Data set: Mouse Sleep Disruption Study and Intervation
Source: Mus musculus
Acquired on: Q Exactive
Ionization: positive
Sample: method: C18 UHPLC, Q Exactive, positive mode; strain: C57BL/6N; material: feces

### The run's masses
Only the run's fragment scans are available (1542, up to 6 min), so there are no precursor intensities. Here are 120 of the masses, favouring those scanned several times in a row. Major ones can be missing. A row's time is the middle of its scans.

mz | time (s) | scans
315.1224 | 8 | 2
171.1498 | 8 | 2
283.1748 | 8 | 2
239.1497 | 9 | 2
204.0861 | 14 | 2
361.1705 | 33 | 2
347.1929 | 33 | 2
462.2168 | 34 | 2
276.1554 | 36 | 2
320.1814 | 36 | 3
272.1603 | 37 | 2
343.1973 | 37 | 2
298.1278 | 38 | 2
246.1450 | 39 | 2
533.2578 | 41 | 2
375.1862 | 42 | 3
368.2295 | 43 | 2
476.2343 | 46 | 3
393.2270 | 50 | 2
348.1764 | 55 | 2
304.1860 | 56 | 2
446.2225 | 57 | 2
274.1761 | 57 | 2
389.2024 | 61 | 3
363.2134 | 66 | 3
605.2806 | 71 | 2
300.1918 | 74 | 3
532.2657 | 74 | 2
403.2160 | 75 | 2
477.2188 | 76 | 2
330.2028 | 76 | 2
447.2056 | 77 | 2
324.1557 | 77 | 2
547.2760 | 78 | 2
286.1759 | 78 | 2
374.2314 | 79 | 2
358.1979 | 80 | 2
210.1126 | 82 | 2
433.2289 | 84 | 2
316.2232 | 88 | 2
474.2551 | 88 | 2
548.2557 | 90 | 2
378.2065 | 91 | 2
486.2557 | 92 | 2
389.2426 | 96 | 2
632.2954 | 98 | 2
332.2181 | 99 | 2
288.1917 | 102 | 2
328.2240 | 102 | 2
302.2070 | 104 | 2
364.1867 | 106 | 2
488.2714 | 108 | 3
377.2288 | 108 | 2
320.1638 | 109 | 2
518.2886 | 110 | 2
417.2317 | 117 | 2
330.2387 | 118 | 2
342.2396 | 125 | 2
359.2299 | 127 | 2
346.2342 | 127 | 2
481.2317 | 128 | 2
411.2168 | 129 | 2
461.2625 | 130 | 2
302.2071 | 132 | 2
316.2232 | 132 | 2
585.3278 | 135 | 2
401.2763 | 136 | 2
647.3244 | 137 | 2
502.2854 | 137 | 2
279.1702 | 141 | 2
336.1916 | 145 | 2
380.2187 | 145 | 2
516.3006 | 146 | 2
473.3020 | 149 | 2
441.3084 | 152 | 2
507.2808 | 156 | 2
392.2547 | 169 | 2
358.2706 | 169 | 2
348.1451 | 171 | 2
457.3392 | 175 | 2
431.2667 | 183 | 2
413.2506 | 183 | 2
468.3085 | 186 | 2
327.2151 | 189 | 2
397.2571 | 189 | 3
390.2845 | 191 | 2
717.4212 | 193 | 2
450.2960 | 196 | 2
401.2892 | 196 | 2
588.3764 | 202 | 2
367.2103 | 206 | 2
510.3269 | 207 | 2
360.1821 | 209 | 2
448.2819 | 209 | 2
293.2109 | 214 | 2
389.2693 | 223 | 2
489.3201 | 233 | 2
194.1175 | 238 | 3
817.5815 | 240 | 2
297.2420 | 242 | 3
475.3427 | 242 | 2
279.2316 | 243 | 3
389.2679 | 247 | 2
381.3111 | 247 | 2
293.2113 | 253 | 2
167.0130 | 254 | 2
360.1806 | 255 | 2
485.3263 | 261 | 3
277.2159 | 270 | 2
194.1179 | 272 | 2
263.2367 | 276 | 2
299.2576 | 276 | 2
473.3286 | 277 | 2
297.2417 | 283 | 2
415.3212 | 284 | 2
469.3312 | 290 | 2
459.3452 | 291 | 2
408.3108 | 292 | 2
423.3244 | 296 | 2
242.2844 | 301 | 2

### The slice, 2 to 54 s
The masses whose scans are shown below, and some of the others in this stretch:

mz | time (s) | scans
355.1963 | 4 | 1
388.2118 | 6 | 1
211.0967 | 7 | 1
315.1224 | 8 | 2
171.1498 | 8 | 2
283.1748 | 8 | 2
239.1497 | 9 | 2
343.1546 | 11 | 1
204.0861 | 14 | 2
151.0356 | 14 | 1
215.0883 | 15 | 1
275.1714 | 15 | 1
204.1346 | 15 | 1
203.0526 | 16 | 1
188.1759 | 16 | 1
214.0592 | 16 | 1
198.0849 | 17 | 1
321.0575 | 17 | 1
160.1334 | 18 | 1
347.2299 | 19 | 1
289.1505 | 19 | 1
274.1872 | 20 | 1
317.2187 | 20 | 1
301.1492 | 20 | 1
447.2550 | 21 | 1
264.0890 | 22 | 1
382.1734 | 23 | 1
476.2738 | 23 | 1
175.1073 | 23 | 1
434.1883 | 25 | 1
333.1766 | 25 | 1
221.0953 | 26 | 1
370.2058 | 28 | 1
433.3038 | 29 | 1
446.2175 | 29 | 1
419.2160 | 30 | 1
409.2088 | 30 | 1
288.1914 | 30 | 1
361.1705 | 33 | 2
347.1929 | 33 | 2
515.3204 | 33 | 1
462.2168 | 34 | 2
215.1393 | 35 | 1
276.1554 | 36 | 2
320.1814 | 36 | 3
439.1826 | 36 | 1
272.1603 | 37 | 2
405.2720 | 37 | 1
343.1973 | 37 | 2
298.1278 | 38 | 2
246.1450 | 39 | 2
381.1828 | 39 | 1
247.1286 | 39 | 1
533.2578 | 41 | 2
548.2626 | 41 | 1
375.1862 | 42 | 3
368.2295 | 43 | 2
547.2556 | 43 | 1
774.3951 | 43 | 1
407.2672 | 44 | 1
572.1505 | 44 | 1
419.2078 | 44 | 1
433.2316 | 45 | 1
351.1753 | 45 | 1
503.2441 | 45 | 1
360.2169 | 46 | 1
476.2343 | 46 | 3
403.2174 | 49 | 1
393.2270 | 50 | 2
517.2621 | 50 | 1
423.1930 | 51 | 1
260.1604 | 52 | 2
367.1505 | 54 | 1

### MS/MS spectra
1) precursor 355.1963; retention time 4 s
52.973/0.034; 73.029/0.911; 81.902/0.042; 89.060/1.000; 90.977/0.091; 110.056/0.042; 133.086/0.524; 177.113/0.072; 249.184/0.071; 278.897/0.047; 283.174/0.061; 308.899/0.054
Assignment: C15H31O9+; most likely C15H30O9 as [M+H]+. No structure assigned.
Possible structures for C15H30O9 [M+H]+ (probability): O=COCCOCCOCCOCCOCCOCCOCCO (in silico), p=0.22; not listed, p=0.78
Fragment ions: 177.113 = C8H17O4+; 133.086 = C6H13O3+; 89.060 = C4H9O2+; 73.029 = C3H5O2+

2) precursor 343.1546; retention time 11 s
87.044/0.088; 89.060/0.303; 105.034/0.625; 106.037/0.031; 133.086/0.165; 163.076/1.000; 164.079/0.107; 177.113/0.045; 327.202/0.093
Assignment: Ion formula C20H23O5+; adduct and structure open.
Fragment ions: 163.076 = C10H11O2+; 105.034 = C7H5O+; 87.044 = C4H7O2+

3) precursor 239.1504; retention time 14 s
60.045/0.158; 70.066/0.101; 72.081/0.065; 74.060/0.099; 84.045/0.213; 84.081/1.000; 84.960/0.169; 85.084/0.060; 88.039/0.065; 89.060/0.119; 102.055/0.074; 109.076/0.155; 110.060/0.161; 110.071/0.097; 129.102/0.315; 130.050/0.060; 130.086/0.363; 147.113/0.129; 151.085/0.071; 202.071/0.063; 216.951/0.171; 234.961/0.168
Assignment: Fragments with one fitting formula: 147.113 C6H15N2O2+, 109.076 C6H9N2+, 102.055 C4H8NO2+, 89.060 C4H9O2+, 88.039 C3H6NO2+, 84.081 C5H10N+, 84.045 C4H6NO+, 74.060 C3H8NO+, 72.081 C4H10N+, 70.066 C4H8N+, 60.045 C2H6NO+. Commonly read as 84.081 (lysine or pipecolate immonium), 84.045 (glutamate or glutamine fragment), though other structures fit. Formula candidates: C11H19N4O2+, score 0.27. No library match.

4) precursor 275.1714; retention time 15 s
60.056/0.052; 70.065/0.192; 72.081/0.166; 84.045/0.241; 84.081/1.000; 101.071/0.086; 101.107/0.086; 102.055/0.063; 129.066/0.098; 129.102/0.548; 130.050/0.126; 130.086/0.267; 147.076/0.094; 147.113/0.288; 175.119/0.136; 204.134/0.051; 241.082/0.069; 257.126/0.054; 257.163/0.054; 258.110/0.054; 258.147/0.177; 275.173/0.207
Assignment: Tentatively Lys-Gln, NCCCCC(N)C(=O)NC(CCC(N)=O)C(=O)O or a related isomer (C11H22N4O4, [M+H]+). Likely class: Carboxylic acids and derivatives.
Fragment ions: 275.173 = precursor; 257.163 = C11H21N4O3+ (H2O lost); 204.134 = C8H18N3O3+ (C3H5NO lost); 175.119 = C6H15N4O2+; 147.113 = C6H15N2O2+; 147.076 = C5H11N2O3+; 130.086 = C6H12NO2+; 130.050 = C5H8NO3+; 129.066 = C5H9N2O2+; 102.055 = C4H8NO2+; 101.107 = C5H13N2+; 101.071 = C4H9N2O+; 84.081 = C5H10N+; 84.045 = C4H6NO+; 72.081 = C4H10N+; 70.065 = C4H8N+

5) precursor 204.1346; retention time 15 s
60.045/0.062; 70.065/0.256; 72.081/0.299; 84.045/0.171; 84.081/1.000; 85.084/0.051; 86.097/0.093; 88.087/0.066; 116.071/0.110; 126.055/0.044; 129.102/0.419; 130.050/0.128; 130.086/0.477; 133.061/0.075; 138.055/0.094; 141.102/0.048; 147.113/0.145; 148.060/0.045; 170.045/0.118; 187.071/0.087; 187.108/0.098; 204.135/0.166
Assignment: C8H18N3O3+; most likely C8H17N3O3 as [M+H]+. No structure assigned.
Fragment ions: 204.135 = precursor; 187.108 = C8H15N2O3+ (NH3 lost); 147.113 = C6H15N2O2+ (C2H3NO lost); 141.102 = C7H13N2O+ (CH5NO2 lost); 133.061 = C4H9N2O3+ (C4H9N lost); 130.086 = C6H12NO2+ (C2H6N2O lost); 130.050 = C5H8NO3+ (C3H10N2 lost); 126.055 = C6H8NO2+; 116.071 = C5H10NO2+ (C3H8N2O lost); 88.087 = C3H10N3+; 86.097 = C5H12N+; 84.081 = C5H10N+; 84.045 = C4H6NO+; 72.081 = C4H10N+; 70.065 = C4H8N+; 60.045 = C2H6NO+

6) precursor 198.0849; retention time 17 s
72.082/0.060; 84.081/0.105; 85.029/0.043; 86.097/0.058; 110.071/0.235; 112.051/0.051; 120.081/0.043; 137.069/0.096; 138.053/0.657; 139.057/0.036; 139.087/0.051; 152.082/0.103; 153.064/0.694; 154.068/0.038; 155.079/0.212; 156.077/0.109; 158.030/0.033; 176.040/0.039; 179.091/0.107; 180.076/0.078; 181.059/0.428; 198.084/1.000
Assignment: Level 3: C6H13N3O3 | [M+Na]+ | Citrulline or isomer | NC(=O)NCCCC(N)C(=O)O.
Fragment ions: 198.084 = precursor; 181.059 = C6H10N2NaO3+ (NH3 lost); 155.079 = C5H12N2NaO2+ (HNCO lost); 153.064 = C5H10N2NaO2+ (CH3NO lost); 138.053 = C5H9NNaO2+ (CH4N2O lost); 137.069 = C5H10N2NaO+ (CH3NO2 lost)

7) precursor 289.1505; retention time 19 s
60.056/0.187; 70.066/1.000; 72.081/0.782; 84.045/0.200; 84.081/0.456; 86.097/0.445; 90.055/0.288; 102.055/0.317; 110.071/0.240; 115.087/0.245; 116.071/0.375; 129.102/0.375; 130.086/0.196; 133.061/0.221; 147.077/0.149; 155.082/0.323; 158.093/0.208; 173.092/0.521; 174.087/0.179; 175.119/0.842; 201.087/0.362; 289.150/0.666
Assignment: C11H21N4O5+; most likely C11H20N4O5 as [M+H]+. No structure assigned.
Fragment ions: 289.150 = precursor; 201.087 = C8H13N2O4+ (C3H8N2O lost); 175.119 = C6H15N4O2+; 174.087 = C6H12N3O3+; 173.092 = C7H13N2O3+; 158.093 = C6H12N3O2+; 155.082 = C7H11N2O2+; 147.077 = C5H11N2O3+; 133.061 = C4H9N2O3+; 130.086 = C6H12NO2+; 116.071 = C5H10NO2+; 115.087 = C5H11N2O+; 110.071 = C5H8N3+; 102.055 = C4H8NO2+; 90.055 = C3H8NO2+; 86.097 = C5H12N+; 84.081 = C5H10N+; 84.045 = C4H6NO+; 72.081 = C4H10N+; 70.066 = C4H8N+

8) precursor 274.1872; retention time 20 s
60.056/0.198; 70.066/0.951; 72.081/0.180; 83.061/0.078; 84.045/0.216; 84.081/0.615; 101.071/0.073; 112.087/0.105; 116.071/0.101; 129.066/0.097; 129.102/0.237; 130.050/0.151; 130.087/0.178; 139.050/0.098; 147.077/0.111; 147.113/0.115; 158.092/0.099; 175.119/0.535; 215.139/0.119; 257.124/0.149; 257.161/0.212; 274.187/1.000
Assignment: C11H24N5O3+; most likely C11H23N5O3 as [M+H]+. No structure assigned. Likely class: Carboxylic acids and derivatives.
Possible structures for C11H23N5O3 [M+H]+ (probability): Arg-Val, CC(C)C(NC(=O)C(N)CCCNC(=N)N)C(=O)O, p=0.06; Valylarginine, CC(C)C(N)C(=O)NC(CCCNC(=N)N)C(=O)O, p=0.04; not listed, p=0.90
Fragment ions: 274.187 = precursor; 257.161 = C11H21N4O3+ (NH3 lost); 215.139 = C10H19N2O3+ (CH5N3 lost); 175.119 = C6H15N4O2+ (C5H9NO lost); 158.092 = C6H12N3O2+; 147.113 = C6H15N2O2+; 147.077 = C5H11N2O3+; 139.050 = C6H7N2O2+; 130.087 = C6H12NO2+; 130.050 = C5H8NO3+; 129.066 = C5H9N2O2+; 116.071 = C5H10NO2+; 112.087 = C5H10N3+; 101.071 = C4H9N2O+; 84.081 = C5H10N+; 84.045 = C4H6NO+; 83.061 = C4H7N2+; 72.081 = C4H10N+; 70.066 = C4H8N+

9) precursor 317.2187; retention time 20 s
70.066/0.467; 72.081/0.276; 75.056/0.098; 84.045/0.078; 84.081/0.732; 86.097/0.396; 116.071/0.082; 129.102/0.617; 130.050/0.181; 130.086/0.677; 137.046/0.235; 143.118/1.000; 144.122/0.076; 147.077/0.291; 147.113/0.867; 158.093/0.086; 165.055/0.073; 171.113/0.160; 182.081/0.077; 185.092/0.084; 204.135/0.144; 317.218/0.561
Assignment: Level 3: related to the [M+H]+ ion of leucylvalyllysine, CC(C)CC(N)C(=O)NC(C(=O)NC(CCCCN)C(=O)O)C(C)C, with -C3H6 (-42.0470 Da). Likely C14H28N4O4, observed as [M+H]+. The scaffold is a hypothesis.
Fragment ions: 317.218 = precursor; 204.135 = C8H18N3O3+; 185.092 = C8H13N2O3+; 171.113 = C8H15N2O2+; 165.055 = C9H9O3+; 158.093 = C6H12N3O2+; 147.113 = C6H15N2O2+; 147.077 = C5H11N2O3+; 143.118 = C7H15N2O+; 130.086 = C6H12NO2+; 130.050 = C5H8NO3+; 116.071 = C5H10NO2+; 86.097 = C5H12N+; 84.081 = C5H10N+; 84.045 = C4H6NO+; 72.081 = C4H10N+; 70.066 = C4H8N+

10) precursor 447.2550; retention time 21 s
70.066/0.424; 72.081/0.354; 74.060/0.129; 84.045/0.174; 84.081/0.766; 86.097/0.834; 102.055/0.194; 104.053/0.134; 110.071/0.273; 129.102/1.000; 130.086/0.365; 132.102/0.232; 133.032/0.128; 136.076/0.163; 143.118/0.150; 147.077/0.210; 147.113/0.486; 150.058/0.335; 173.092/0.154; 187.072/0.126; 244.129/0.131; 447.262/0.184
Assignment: Fragments with one fitting formula: 173.092 C7H13N2O3+, 147.113 C6H15N2O2+, 147.077 C5H11N2O3+, 110.071 C5H8N3+, 102.055 C4H8NO2+, 86.097 C5H12N+, 84.081 C5H10N+, 84.045 C4H6NO+, 74.060 C3H8NO+, 72.081 C4H10N+, 70.066 C4H8N+. Commonly read as 110.071 (histidine immonium), 86.097 (leucine or isoleucine immonium), 84.081 (lysine or pipecolate immonium), though other structures fit. No formula scored well. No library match.

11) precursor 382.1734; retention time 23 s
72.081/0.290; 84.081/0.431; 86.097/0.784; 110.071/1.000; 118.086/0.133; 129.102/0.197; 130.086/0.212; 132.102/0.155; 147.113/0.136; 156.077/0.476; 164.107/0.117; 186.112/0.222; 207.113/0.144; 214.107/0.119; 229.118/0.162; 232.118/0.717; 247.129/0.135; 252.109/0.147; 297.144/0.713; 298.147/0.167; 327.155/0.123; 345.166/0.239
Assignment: Fragments with one fitting formula: 147.113 C6H15N2O2+, 118.086 C5H12NO2+, 110.071 C5H8N3+, 86.097 C5H12N+, 84.081 C5H10N+, 72.081 C4H10N+. Commonly read as 110.071 (histidine immonium), 86.097 (leucine or isoleucine immonium), 84.081 (lysine or pipecolate immonium), though other structures fit. Formula candidates: C16H24N5O6+, score 0.12. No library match.

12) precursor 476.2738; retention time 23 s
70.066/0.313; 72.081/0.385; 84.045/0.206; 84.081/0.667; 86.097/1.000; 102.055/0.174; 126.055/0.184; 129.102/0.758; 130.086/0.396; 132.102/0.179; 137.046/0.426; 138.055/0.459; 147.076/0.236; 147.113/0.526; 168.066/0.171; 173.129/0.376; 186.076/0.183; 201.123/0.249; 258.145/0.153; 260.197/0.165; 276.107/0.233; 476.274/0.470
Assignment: C20H38N5O8+; most likely C20H37N5O8 as [M+H]+. No structure assigned.
Possible structures for C20H37N5O8 [M+H]+ (probability): CC(C)CC(NC(=O)C(N)CO)C(=O)NC(CCC(=O)O)C(=O)NC(CCCCN)C(=O)O (in silico), p=0.06; CCC(C)C(NC(=O)C(N)CO)C(=O)NC(CCC(=O)O)C(=O)NC(CCCCN)C(=O)O (in silico), p=0.04; CC(C)CC(N)C(=O)NC(CO)C(=O)NC(CCC(=O)O)C(=O)NC(CCCCN)C(=O)O (in silico), p=0.03; not listed, p=0.87
Fragment ions: 476.274 = precursor; 276.107 = C11H18NO7+; 260.197 = C12H26N3O3+; 258.145 = C11H20N3O4+; 201.123 = C9H17N2O3+; 186.076 = C8H12NO4+; 173.129 = C8H17N2O2+; 168.066 = C8H10NO3+; 147.113 = C6H15N2O2+; 147.076 = C5H11N2O3+; 138.055 = C7H8NO2+; 137.046 = C5H5N4O+; 132.102 = C6H14NO2+; 130.086 = C6H12NO2+; 126.055 = C6H8NO2+; 102.055 = C4H8NO2+; 86.097 = C5H12N+; 84.081 = C5H10N+; 84.045 = C4H6NO+; 72.081 = C4H10N+; 70.066 = C4H8N+

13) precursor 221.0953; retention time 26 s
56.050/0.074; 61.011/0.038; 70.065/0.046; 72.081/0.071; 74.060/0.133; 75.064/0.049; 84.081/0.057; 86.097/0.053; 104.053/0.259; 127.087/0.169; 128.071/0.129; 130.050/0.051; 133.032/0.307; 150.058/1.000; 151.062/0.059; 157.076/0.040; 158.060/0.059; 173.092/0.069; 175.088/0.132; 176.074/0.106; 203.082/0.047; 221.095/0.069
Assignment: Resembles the [M+H]+ spectrum of Glycyl-dl-methionine (CSCCC(NC(=O)CN)C(=O)O, m/z 207.0798); the precursor differs by +CH2. Ion C8H17N2O3S+, neutral C8H16N2O3S. The formula is firmer than the structure.
Fragment ions: 221.095 = precursor; 173.092 = C7H13N2O3+ (CH4S lost); 150.058 = C5H12NO2S+ (C3H5NO lost); 133.032 = C5H9O2S+ (C3H8N2O lost); 130.050 = C5H8NO3+ (C3H9NS lost); 128.071 = C6H10NO2+ (C2H7NOS lost); 127.087 = C6H11N2O+ (C2H6O2S lost); 104.053 = C4H10NS+; 86.097 = C5H12N+; 84.081 = C5H10N+; 74.060 = C3H8NO+; 72.081 = C4H10N+; 70.065 = C4H8N+; 61.011 = C2H5S+; 56.050 = C3H6N+

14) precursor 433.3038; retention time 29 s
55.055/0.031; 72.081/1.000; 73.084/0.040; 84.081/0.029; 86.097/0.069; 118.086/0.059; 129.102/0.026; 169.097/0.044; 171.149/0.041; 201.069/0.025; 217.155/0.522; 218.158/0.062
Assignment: C10H20N2O3, seen as [2M+H]+. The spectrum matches Valylvaline, CC(C)C(N)C(=O)NC(C(=O)O)C(C)C (MSI level 2).
Fragment ions: 217.155 = C10H21N2O3+; 201.069 = C16H9+; 171.149 = C9H19N2O+ from *C(NC(=O)C(N)C(C)C)C(C)C; 169.097 = C8H13N2O2+; 118.086 = C5H12NO2+ from *NC(C(=O)O)C(C)C; 86.097 = C5H12N+; 84.081 = C5H10N+; 72.081 = C4H10N+ valine immonium; 55.055 = C4H7+

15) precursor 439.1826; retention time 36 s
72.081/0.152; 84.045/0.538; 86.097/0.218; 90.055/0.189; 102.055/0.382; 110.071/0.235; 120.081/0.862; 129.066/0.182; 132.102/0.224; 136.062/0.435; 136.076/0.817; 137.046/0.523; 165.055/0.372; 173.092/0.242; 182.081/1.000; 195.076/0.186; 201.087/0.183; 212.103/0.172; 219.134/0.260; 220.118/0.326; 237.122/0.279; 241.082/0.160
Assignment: C19H27N4O8+; most likely C19H26N4O8 as [M+H]+. No structure assigned.
Fragment ions: 241.082 = C10H13N2O5+; 220.118 = C9H18NO5+; 219.134 = C9H19N2O4+; 212.103 = C9H14N3O3+; 201.087 = C8H13N2O4+; 195.076 = C9H11N2O3+; 182.081 = C9H12NO3+; 173.092 = C7H13N2O3+; 165.055 = C9H9O3+; 137.046 = C5H5N4O+; 136.076 = C8H10NO+; 132.102 = C6H14NO2+; 129.066 = C5H9N2O2+; 110.071 = C5H8N3+; 102.055 = C4H8NO2+; 90.055 = C3H8NO2+; 86.097 = C5H12N+; 84.045 = C4H6NO+; 72.081 = C4H10N+

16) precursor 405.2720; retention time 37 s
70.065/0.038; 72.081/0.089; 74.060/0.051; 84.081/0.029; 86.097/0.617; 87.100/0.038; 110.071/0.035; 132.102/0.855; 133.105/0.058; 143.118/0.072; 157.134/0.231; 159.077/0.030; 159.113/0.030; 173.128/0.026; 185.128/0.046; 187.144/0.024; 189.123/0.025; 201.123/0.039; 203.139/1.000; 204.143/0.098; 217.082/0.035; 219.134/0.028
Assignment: Ion formula C18H37N4O6+; adduct and structure open.
Fragment ions: 203.139 = C9H19N2O3+; 185.128 = C9H17N2O2+; 157.134 = C8H17N2O+; 143.118 = C7H15N2O+; 132.102 = C6H14NO2+; 86.097 = C5H12N+; 74.060 = C3H8NO+; 72.081 = C4H10N+

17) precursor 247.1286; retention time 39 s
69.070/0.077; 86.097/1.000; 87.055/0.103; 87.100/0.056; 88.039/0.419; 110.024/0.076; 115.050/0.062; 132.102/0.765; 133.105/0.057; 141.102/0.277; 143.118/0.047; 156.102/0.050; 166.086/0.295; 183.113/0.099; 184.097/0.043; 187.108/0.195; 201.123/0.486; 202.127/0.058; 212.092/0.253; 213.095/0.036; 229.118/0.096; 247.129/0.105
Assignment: C10H19N2O5+; most likely C10H18N2O5 as [M+H]+. No structure assigned.
Possible structures for C10H18N2O5 [M+H]+ (probability): Asp-Ile, CCC(C)C(NC(=O)C(N)CC(=O)O)C(=O)O, p=0.23; aspartylleucine, CC(C)CC(NC(=O)C(N)CC(=O)O)C(=O)O, p=0.15; not listed, p=0.62
Fragment ions: 247.129 = precursor; 229.118 = C10H17N2O4+ (H2O lost); 212.092 = C10H14NO4+ (H2O + NH3 lost); 201.123 = C9H17N2O3+ (CH2O2 lost); 187.108 = C8H15N2O3+ (C2H4O2 lost); 184.097 = C9H14NO3+ (CH5NO2 lost); 183.113 = C9H15N2O2+ (CH2O2 + H2O lost); 166.086 = C9H12NO2+; 156.102 = C8H14NO2+ (C2H5NO3 lost); 143.118 = C7H15N2O+; 141.102 = C7H13N2O+; 132.102 = C6H14NO2+; 115.050 = C4H7N2O2+; 110.024 = C5H4NO2+; 88.039 = C3H6NO2+; 87.055 = C3H7N2O+; 86.097 = C5H12N+; 69.070 = C5H9+

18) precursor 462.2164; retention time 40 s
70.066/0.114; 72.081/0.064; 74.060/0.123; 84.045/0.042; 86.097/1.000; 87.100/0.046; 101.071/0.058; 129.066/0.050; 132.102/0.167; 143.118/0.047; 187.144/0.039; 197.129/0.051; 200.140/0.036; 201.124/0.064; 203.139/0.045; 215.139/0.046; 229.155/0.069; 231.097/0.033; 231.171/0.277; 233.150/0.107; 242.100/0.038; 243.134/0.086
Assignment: Fragments with one fitting formula: 129.066 C5H9N2O2+, 101.071 C4H9N2O+, 86.097 C5H12N+, 74.060 C3H8NO+, 72.081 C4H10N+, 70.066 C4H8N+. Commonly read as 86.097 (leucine or isoleucine immonium), though other structures fit. No formula scored well. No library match.

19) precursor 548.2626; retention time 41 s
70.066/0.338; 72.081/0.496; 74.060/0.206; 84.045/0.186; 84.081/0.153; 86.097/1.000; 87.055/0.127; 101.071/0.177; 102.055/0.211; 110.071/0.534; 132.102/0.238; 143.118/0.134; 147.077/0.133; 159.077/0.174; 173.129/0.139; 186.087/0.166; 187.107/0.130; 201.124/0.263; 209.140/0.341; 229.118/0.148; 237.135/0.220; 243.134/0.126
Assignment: Fragments with one fitting formula: 159.077 C6H11N2O3+, 147.077 C5H11N2O3+, 143.118 C7H15N2O+, 102.055 C4H8NO2+, 101.071 C4H9N2O+, 87.055 C3H7N2O+, 86.097 C5H12N+, 84.081 C5H10N+, 84.045 C4H6NO+, 74.060 C3H8NO+, 72.081 C4H10N+, 70.066 C4H8N+. Commonly read as 86.097 (leucine or isoleucine immonium), 84.081 (lysine or pipecolate immonium), 84.045 (glutamate or glutamine fragment), though other structures fit. No formula scored well. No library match.

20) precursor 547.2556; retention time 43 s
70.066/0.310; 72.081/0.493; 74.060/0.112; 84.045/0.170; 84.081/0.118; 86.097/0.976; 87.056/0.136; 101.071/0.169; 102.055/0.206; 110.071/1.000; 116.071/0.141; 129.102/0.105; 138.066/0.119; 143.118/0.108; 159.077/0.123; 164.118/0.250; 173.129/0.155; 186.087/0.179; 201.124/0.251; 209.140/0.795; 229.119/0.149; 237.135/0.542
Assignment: Fragments with one fitting formula: 159.077 C6H11N2O3+, 143.118 C7H15N2O+, 138.066 C6H8N3O+, 116.071 C5H10NO2+, 102.055 C4H8NO2+, 101.071 C4H9N2O+, 87.056 C3H7N2O+, 86.097 C5H12N+, 84.081 C5H10N+, 84.045 C4H6NO+, 74.060 C3H8NO+, 72.081 C4H10N+, 70.066 C4H8N+. Commonly read as 86.097 (leucine or isoleucine immonium), 84.045 (glutamate or glutamine fragment), 70.066 (proline immonium), though other structures fit. No formula scored well. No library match.

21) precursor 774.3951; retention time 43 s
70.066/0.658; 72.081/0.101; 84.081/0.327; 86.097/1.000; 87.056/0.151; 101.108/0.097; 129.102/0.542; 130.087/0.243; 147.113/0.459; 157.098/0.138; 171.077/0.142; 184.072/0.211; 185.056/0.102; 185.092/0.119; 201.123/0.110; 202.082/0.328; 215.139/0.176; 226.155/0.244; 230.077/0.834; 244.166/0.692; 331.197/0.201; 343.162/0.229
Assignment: C32H56N9O13+; most likely C32H55N9O13 as [M+H]+. No structure assigned.
Fragment ions: 244.166 = C11H22N3O3+; 230.077 = C8H12N3O5+; 226.155 = C11H20N3O2+; 215.139 = C10H19N2O3+; 202.082 = C7H12N3O4+; 201.123 = C9H17N2O3+; 185.092 = C8H13N2O3+; 171.077 = C7H11N2O3+; 157.098 = C7H13N2O2+; 147.113 = C6H15N2O2+; 130.087 = C6H12NO2+; 101.108 = C5H13N2+; 87.056 = C3H7N2O+; 86.097 = C5H12N+; 84.081 = C5H10N+; 72.081 = C4H10N+; 70.066 = C4H8N+

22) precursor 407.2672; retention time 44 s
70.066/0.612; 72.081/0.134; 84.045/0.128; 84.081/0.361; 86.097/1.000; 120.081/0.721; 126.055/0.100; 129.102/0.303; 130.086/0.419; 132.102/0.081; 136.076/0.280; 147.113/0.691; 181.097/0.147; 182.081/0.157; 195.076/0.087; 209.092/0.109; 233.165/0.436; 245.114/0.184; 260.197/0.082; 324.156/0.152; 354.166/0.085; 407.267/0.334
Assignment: C21H35N4O4+; most likely C21H34N4O4 as [M+H]+. No structure assigned. Likely class: Polypeptides.
Possible structures for C21H34N4O4 [M+H]+ (probability): phenylalanylleucyllysine, CC(C)CC(NC(=O)C(N)Cc1ccccc1)C(=O)NC(CCCCN)C(=O)O, p=0.19; FIK, CCC(C)C(NC(=O)C(N)Cc1ccccc1)C(=O)NC(CCCCN)C(=O)O, p=0.13; leucylphenylalanyllysine, CC(C)CC(N)C(=O)NC(Cc1ccccc1)C(=O)NC(CCCCN)C(=O)O, p=0.03; not listed, p=0.65
Fragment ions: 407.267 = precursor; 260.197 = C12H26N3O3+; 233.165 = C14H21N2O+; 209.092 = C10H13N2O3+; 195.076 = C9H11N2O3+; 182.081 = C9H12NO3+; 181.097 = C9H13N2O2+; 147.113 = C6H15N2O2+; 136.076 = C8H10NO+; 132.102 = C6H14NO2+; 130.086 = C6H12NO2+; 126.055 = C6H8NO2+; 86.097 = C5H12N+; 84.081 = C5H10N+; 84.045 = C4H6NO+; 72.081 = C4H10N+; 70.066 = C4H8N+

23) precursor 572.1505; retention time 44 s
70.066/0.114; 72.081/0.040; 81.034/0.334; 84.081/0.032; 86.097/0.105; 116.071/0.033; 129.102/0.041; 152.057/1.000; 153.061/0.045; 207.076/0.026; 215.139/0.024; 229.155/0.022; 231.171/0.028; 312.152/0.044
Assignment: Tentatively Cc1cn(C2CC(O)C(COP(=O)(O)OC3CC(n4cnc5c(=O)[nH]c(N)nc54)OC3CO)O2)c(=O)[nH]c1=O or a related isomer (C20H26N7O11P, [M+H]+). Likely class: Pyrimidine nucleotides.
Possible structures for C20H26N7O11P [M+H]+ (probability): Cc1cn(C2CC(O)C(COP(=O)(O)OC3CC(n4cnc5c(=O)[nH]c(N)nc54)OC3CO)O2)c(=O)[nH]c1=O, p=0.14; Cc1cn(C2CC(OP(=O)(O)OCC3OC(n4cnc5c(=O)[nH]c(N)nc54)CC3O)C(CO)O2)c(=O)[nH]c1=O, p=0.13; not listed, p=0.73
Fragment ions: 152.057 = C5H6N5O+; 86.097 = C5H12N+; 81.034 = C5H5O+; 70.066 = C4H8N+

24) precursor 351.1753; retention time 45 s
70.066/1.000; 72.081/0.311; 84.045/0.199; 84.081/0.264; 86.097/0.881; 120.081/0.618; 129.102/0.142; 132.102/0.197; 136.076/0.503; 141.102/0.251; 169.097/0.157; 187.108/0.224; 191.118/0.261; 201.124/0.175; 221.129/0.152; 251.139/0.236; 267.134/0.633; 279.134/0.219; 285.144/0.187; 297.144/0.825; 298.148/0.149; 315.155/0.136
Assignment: C14H27N2O8+; most likely C14H26N2O8 as [M+H]+. No structure assigned.
Possible structures for C14H26N2O8 [M+H]+ (probability): CC(C)CC(NC(=O)CNCC(=O)C(O)C(O)C(O)CO)C(=O)O (in silico), p=0.10; CCC(C)C(NC(=O)CNCC(=O)C(O)C(O)C(O)CO)C(=O)O (in silico), p=0.03; not listed, p=0.87
Fragment ions: 315.155 = C14H23N2O6+ (2 H2O lost); 297.144 = C14H21N2O5+ (3 H2O lost); 285.144 = C13H21N2O5+; 279.134 = C14H19N2O4+; 267.134 = C13H19N2O4+; 251.139 = C13H19N2O3+; 221.129 = C12H17N2O2+; 201.124 = C9H17N2O3+; 191.118 = C11H15N2O+; 187.108 = C8H15N2O3+; 169.097 = C8H13N2O2+; 141.102 = C7H13N2O+; 136.076 = C8H10NO+; 132.102 = C6H14NO2+; 86.097 = C5H12N+; 84.081 = C5H10N+; 84.045 = C4H6NO+; 72.081 = C4H10N+; 70.066 = C4H8N+

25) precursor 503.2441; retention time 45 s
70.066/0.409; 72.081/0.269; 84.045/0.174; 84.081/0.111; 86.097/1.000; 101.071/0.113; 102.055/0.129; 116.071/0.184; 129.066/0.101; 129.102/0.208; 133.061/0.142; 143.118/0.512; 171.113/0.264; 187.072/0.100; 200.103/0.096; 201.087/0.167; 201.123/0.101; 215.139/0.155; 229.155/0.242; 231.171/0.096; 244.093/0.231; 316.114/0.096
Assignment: C20H35N6O9+; most likely C20H34N6O9 as [M+H]+. No structure assigned. This scan alone may not settle the call.
Fragment ions: 316.114 = C12H18N3O7+; 244.093 = C9H14N3O5+; 231.171 = C11H23N2O3+; 229.155 = C11H21N2O3+; 215.139 = C10H19N2O3+; 201.123 = C9H17N2O3+; 201.087 = C8H13N2O4+; 200.103 = C8H14N3O3+; 187.072 = C7H11N2O4+; 171.113 = C8H15N2O2+; 143.118 = C7H15N2O+; 133.061 = C4H9N2O3+; 129.066 = C5H9N2O2+; 116.071 = C5H10NO2+; 102.055 = C4H8NO2+; 101.071 = C4H9N2O+; 86.097 = C5H12N+; 84.081 = C5H10N+; 84.045 = C4H6NO+; 72.081 = C4H10N+; 70.066 = C4H8N+

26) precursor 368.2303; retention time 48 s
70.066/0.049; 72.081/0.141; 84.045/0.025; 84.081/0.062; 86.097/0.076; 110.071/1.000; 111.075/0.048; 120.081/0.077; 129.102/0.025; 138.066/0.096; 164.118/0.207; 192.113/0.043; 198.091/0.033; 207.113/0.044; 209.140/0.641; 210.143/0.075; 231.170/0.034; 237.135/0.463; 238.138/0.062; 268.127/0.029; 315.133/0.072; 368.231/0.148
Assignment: C17H30N5O4+; most likely C17H29N5O4 as [M+H]+. No structure assigned.
Possible structures for C17H29N5O4 [M+H]+ (probability): CCC(C)C(NC(=O)C(NC(=O)C(N)Cc1cnc[nH]1)C(C)C)C(=O)O, p=0.17; CC(C)CC(NC(=O)C(NC(=O)C(N)Cc1cnc[nH]1)C(C)C)C(=O)O, p=0.06; not listed, p=0.77
Fragment ions: 368.231 = precursor; 237.135 = C11H17N4O2+; 209.140 = C10H17N4O+; 207.113 = C11H15N2O2+; 192.113 = C10H14N3O+; 164.118 = C9H14N3+; 138.066 = C6H8N3O+; 110.071 = C5H8N3+; 86.097 = C5H12N+; 84.081 = C5H10N+; 72.081 = C4H10N+; 70.066 = C4H8N+

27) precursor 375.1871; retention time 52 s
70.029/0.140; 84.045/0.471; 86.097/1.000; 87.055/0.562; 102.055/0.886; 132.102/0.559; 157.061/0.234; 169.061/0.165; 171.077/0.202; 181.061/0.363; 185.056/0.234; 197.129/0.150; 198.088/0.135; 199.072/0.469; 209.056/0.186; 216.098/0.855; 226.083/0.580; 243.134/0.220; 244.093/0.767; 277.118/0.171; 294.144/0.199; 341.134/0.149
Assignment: Tentatively Asn-Glu-Ile, CCC(C)C(NC(=O)C(CCC(=O)O)NC(=O)C(N)CC(N)=O)C(=O)O or a related isomer (C15H26N4O7, [M+H]+).
Possible structures for C15H26N4O7 [M+H]+ (probability): Asn-Glu-Ile, CCC(C)C(NC(=O)C(CCC(=O)O)NC(=O)C(N)CC(N)=O)C(=O)O, p=0.34; Asn-Glu-Leu, CC(C)CC(NC(=O)C(CCC(=O)O)NC(=O)C(N)CC(N)=O)C(=O)O, p=0.03; not listed, p=0.63
Fragment ions: 294.144 = C14H20N3O4+; 277.118 = C14H17N2O4+; 244.093 = C9H14N3O5+; 243.134 = C11H19N2O4+; 226.083 = C9H12N3O4+; 216.098 = C8H14N3O4+; 199.072 = C8H11N2O4+; 198.088 = C8H12N3O3+; 197.129 = C10H17N2O2+; 185.056 = C7H9N2O4+; 181.061 = C8H9N2O3+; 171.077 = C7H11N2O3+; 169.061 = C7H9N2O3+; 157.061 = C6H9N2O3+; 132.102 = C6H14NO2+; 102.055 = C4H8NO2+; 87.055 = C3H7N2O+; 86.097 = C5H12N+; 84.045 = C4H6NO+; 70.029 = C3H4NO+

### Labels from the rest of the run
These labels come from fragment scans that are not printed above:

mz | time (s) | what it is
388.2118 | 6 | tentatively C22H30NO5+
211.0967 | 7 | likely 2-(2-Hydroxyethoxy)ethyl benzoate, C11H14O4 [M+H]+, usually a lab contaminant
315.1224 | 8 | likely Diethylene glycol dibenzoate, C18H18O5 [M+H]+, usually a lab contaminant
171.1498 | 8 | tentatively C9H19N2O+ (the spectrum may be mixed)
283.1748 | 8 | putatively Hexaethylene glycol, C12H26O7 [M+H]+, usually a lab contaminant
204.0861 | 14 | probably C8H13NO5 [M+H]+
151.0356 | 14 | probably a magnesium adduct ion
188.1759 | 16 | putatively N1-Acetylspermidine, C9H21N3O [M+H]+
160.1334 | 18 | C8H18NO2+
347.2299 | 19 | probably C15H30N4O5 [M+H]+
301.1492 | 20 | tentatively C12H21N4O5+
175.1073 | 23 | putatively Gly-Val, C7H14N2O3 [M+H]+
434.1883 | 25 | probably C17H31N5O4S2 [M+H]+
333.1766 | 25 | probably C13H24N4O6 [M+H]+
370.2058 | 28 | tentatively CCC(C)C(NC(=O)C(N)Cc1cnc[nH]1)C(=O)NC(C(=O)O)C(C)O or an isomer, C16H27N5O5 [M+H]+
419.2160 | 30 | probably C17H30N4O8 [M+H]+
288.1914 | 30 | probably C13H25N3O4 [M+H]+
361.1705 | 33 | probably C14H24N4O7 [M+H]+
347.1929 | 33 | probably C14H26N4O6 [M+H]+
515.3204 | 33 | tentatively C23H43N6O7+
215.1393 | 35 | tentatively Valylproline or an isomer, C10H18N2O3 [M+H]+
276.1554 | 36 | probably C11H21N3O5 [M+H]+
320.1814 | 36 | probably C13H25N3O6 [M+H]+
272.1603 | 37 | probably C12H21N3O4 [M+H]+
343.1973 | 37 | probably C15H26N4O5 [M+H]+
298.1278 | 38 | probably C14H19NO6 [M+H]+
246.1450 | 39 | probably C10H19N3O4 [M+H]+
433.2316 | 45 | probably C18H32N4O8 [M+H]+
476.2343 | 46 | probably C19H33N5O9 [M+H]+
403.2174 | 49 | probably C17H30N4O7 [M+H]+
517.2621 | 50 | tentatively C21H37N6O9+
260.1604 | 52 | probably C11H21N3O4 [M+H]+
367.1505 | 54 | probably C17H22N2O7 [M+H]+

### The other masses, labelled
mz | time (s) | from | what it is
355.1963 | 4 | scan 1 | probably C15H30O9 [M+H]+
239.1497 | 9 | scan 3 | unassigned
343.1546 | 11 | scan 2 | C20H23O5+
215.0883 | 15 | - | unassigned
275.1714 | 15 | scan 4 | tentatively Lys-Gln or an isomer, C11H22N4O4 [M+H]+
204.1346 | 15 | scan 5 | probably C8H17N3O3 [M+H]+
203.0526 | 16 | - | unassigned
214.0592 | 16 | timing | probably [M+K]+ of the molecule that gives 198.0849 (tentatively Citrulline or an isomer)
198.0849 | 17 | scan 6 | tentatively Citrulline or an isomer, C6H13N3O3 [M+Na]+
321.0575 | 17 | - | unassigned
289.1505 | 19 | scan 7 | probably C11H20N4O5 [M+H]+
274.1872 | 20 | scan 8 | probably C11H23N5O3 [M+H]+
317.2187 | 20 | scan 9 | probably C14H28N4O4 [M+H]+
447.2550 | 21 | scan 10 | unassigned
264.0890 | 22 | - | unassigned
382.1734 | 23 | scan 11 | unassigned
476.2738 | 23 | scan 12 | probably C20H37N5O8 [M+H]+
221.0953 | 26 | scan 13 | probably C8H16N2O3S [M+H]+
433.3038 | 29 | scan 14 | putatively Valylvaline, C10H20N2O3 [2M+H]+
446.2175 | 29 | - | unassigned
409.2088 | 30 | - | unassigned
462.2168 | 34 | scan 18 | unassigned
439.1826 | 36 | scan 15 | probably C19H26N4O8 [M+H]+
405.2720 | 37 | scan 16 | C18H37N4O6+
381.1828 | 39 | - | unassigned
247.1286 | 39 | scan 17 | probably C10H18N2O5 [M+H]+
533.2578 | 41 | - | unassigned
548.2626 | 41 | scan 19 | unassigned
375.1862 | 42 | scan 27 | tentatively Asn-Glu-Ile or an isomer, C15H26N4O7 [M+H]+
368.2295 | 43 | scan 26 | probably C17H29N5O4 [M+H]+
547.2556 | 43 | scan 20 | unassigned
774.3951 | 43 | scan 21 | probably C32H55N9O13 [M+H]+
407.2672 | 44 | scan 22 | probably C21H34N4O4 [M+H]+
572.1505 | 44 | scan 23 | tentatively Cc1cn(C2CC(O)C(COP(=O)(O)OC3CC(n4cnc5c(=O)[nH]c(N)nc54)OC3CO)O2)c(=O)[nH]c1=O or an isomer, C20H26N7O11P [M+H]+
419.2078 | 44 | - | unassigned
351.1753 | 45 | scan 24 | probably C14H26N2O8 [M+H]+
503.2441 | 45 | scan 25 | probably C20H34N6O9 [M+H]+
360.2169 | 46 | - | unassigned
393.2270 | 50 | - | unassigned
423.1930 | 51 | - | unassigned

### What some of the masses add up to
- At 17 s, 2 masses probably come from one molecule, tentatively Citrulline or an isomer (C6H13N3O3): 198.0849 [M+Na]+ and 214.0592 [M+K]+.